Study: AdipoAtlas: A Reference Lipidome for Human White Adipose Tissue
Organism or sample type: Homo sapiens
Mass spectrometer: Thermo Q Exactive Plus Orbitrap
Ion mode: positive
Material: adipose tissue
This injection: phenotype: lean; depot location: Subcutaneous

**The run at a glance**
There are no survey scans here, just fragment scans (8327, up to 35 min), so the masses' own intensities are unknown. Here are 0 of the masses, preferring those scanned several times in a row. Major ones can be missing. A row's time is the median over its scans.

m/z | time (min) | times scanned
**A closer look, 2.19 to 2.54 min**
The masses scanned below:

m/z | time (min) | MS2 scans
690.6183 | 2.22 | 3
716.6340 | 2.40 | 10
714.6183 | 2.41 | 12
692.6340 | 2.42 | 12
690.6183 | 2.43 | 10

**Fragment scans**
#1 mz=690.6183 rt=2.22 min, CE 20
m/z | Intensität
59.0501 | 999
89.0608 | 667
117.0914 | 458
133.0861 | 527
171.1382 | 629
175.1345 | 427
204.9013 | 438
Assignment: Tentative composition C47H80NO2+.
Peak formulas, by exact mass:
59.0501: C3H7O+
117.0914: C6H13O2+
171.1382: C10H19O2+

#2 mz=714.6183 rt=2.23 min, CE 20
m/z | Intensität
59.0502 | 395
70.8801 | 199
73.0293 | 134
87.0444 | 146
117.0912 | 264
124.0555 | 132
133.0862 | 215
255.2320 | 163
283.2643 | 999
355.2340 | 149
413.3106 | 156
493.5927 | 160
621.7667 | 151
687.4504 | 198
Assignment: Tentative composition C47H81NNaO2+. Another ion of the same compound would help confirm this.
Peak formulas, by exact mass:
59.0502: C3H7O+
73.0293: C3H5O2+
87.0444: C4H7O2+
117.0912: C6H13O2+
255.2320: C16H31O2+
283.2643: C18H35O2+

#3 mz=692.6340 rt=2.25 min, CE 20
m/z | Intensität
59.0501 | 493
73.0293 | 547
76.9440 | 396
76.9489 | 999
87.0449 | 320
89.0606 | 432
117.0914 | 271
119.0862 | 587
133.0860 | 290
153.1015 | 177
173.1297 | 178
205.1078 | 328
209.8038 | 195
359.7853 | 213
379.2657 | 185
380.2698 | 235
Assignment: Tentative composition C47H82NO2+.
Peak formulas, by exact mass:
59.0501: C3H7O+
73.0293: C3H5O2+
87.0449: C4H7O2+
117.0914: C6H13O2+
119.0862: C9H11+
379.2657: C26H35O2+

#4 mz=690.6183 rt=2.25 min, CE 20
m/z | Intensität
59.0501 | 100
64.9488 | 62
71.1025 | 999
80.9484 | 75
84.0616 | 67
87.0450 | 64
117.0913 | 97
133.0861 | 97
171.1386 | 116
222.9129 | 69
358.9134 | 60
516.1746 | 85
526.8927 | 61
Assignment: Tentative composition C47H80NO2+. This scan alone may not settle the call.

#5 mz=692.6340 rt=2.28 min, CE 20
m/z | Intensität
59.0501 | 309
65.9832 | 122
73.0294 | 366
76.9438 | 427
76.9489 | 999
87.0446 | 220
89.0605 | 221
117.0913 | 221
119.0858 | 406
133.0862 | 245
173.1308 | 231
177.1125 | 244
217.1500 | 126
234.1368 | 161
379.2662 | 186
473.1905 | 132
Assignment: Tentative composition C47H82NO2+.

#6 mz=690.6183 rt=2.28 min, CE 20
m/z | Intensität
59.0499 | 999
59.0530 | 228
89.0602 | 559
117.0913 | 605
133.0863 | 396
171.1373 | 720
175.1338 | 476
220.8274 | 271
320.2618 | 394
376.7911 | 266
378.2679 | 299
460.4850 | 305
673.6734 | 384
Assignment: Tentative composition C47H80NO2+.
Peak formulas, by exact mass:
59.0499: C3H7O+
117.0913: C6H13O2+
171.1373: C10H19O2+
460.4850: C32H62N+

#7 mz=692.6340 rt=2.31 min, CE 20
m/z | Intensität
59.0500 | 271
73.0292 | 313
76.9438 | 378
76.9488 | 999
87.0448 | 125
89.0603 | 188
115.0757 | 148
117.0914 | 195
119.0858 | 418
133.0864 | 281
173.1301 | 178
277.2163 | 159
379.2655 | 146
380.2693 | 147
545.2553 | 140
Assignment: Tentative composition C47H82NO2+.
Peak formulas, by exact mass:
59.0500: C3H7O+
73.0292: C3H5O2+
87.0448: C4H7O2+
115.0757: C6H11O2+
117.0914: C6H13O2+
119.0858: C9H11+
277.2163: C18H29O2+
379.2655: C26H35O2+
Possible structures for C47H78O2 [M+NH4]+ (probability):
CCCCCC=CCC=CCC=CCC=CCCCC(=O)OC1CCC2(C)C(CCC3C2CCC2(C)C(C(C)CCCC(C)C)CCC32)C1 (28%)
CCCCCC=CCC=CCC=CCCCCC(=O)OC1CCC2(C)C(=CCC3C2CCC2(C)C(C(C)CCC(CC)C(C)C)CCC32)C1 (4%)
something else (68%)

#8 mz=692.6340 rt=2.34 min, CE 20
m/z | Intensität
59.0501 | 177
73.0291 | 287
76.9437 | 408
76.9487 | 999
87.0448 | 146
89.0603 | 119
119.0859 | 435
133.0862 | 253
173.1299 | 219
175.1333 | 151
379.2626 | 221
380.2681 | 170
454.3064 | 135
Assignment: Tentative composition C47H82NO2+.

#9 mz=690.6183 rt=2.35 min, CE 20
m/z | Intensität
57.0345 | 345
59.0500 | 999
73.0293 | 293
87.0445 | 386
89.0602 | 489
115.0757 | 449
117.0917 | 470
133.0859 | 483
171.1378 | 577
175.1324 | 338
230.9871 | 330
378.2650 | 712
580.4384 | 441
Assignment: Tentative composition C47H80NO2+.
Peak formulas, by exact mass:
57.0345: C3H5O+
59.0500: C3H7O+
73.0293: C3H5O2+
87.0445: C4H7O2+
115.0757: C6H11O2+
117.0917: C6H13O2+
171.1378: C10H19O2+
Possible structures for C47H76O2 [M+NH4]+ (probability):
CCC=CCC=CCC=CCC=CCCCCCC(=O)OC1CCC2(C)C(=CCC3C2CCC2(C)C(C(C)CCC(C)C(C)C)CCC32)C1 (19%)
SE 29:1/18:4, CCC=CCC=CCC=CCC=CCCCCC(=O)OC1CCC2(C)C(=CCC3C2CCC2(C)C(C(C)CCC(CC)C(C)C)CCC32)C1 (8%)
something else (73%)

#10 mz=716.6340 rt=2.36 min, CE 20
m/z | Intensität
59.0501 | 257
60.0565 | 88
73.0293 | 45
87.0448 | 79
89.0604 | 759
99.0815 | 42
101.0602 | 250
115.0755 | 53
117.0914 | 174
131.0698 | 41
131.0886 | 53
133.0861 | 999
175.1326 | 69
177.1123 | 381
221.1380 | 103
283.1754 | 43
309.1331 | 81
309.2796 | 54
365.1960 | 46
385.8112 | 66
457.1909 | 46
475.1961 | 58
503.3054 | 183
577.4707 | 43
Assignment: Tentative composition C42H86NO7+. The call may need more than this one scan.
Peak formulas, by exact mass:
59.0501: C3H7O+
73.0293: C3H5O2+
87.0448: C4H7O2+
99.0815: C6H11O+
101.0602: C5H9O2+
115.0755: C6H11O2+
117.0914: C6H13O2+
131.0698: C6H11O3+
283.1754: C12H27O7+
309.2796: C20H37O2+

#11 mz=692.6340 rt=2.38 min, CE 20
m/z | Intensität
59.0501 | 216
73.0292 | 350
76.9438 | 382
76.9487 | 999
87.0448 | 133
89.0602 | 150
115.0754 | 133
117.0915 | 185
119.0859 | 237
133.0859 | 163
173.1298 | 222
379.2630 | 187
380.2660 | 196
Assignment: Tentative composition C47H82NO2+.

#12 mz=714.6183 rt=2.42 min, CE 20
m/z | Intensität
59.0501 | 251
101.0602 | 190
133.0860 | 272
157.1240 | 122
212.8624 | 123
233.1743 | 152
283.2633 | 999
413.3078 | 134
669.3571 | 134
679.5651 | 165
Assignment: Tentative composition C47H81NNaO2+. Another ion of the same compound would help confirm this.
Peak formulas, by exact mass:
59.0501: C3H7O+
101.0602: C5H9O2+
283.2633: C18H35O2+

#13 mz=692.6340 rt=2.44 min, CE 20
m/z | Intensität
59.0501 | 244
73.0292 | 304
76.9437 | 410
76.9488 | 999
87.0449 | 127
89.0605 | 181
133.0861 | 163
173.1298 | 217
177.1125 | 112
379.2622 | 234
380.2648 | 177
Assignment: Tentative composition C47H82NO2+.

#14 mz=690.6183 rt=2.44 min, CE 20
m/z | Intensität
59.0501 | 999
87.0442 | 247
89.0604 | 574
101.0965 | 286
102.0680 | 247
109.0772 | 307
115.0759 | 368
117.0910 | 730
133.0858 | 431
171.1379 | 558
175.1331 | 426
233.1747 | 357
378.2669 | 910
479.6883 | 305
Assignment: Tentative composition C47H80NO2+.
Peak formulas, by exact mass:
59.0501: C3H7O+
87.0442: C4H7O2+
101.0965: C6H13O+
115.0759: C6H11O2+
117.0910: C6H13O2+
171.1379: C10H19O2+
Possible structures for C47H76O2 [M+NH4]+ (probability):
CCC=CCC=CCC=CCC=CCCCCCC(=O)OC1CCC2(C)C(=CCC3C2CCC2(C)C(C(C)CCC(C)C(C)C)CCC32)C1 (19%)
SE 29:1/18:4, CCC=CCC=CCC=CCC=CCCCCC(=O)OC1CCC2(C)C(=CCC3C2CCC2(C)C(C(C)CCC(CC)C(C)C)CCC32)C1 (8%)
something else (73%)

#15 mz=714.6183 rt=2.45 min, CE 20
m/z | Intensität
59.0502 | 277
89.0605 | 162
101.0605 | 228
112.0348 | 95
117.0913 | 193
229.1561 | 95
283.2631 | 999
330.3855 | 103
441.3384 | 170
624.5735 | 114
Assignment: Tentative composition C47H81NNaO2+. Another ion of the same compound would help confirm this.
Peak formulas, by exact mass:
59.0502: C3H7O+
101.0605: C5H9O2+
117.0913: C6H13O2+
229.1561: C14H22NaO+
283.2631: C18H35O2+

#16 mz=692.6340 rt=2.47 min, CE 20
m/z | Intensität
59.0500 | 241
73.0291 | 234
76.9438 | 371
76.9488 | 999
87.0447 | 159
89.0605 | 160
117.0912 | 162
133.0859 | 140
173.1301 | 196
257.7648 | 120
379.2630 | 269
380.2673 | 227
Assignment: Tentative composition C47H82NO2+.

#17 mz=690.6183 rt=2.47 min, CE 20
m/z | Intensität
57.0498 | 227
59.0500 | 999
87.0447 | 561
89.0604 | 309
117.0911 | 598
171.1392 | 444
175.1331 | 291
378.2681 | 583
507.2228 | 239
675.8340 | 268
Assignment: Tentative composition C47H80NO2+.
Peak formulas, by exact mass:
59.0500: C3H7O+
87.0447: C4H7O2+
117.0911: C6H13O2+
171.1392: C10H19O2+
Possible structures for C47H76O2 [M+NH4]+ (probability):
CCC=CCC=CCC=CCC=CCCCCCC(=O)OC1CCC2(C)C(=CCC3C2CCC2(C)C(C(C)CCC(C)C(C)C)CCC32)C1 (18%)
SE 29:1/18:4, CCC=CCC=CCC=CCC=CCCCCC(=O)OC1CCC2(C)C(=CCC3C2CCC2(C)C(C(C)CCC(CC)C(C)C)CCC32)C1 (8%)
something else (74%)

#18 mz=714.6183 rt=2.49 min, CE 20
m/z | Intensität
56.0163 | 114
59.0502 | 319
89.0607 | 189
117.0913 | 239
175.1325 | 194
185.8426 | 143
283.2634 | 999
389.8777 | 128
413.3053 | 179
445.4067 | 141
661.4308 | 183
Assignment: Tentative composition C47H81NNaO2+. Another ion of the same compound would help confirm this.
Peak formulas, by exact mass:
59.0502: C3H7O+
117.0913: C6H13O2+
283.2634: C18H35O2+
445.4067: C30H53O2+

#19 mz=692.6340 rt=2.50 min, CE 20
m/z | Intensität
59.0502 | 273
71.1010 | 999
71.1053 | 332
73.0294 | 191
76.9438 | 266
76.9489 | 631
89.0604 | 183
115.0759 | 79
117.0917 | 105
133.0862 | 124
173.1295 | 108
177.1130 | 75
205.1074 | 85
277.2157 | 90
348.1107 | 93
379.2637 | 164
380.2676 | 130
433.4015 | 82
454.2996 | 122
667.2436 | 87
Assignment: Tentative composition C47H82NO2+.

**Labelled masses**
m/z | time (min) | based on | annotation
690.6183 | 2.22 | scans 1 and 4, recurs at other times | tentatively C47H80NO2+ (perhaps background, or a peak's tail)
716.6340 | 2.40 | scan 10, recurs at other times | tentatively C42H86NO7+ (perhaps background, or a peak's tail)
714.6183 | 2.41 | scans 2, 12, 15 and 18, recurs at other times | tentatively C47H81NNaO2+ (perhaps background, or a peak's tail)
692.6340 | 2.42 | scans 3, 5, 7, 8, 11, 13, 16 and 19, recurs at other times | tentatively C47H82NO2+ (perhaps background, or a peak's tail)
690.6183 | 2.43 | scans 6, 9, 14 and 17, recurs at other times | tentatively C47H80NO2+ (perhaps background, or a peak's tail)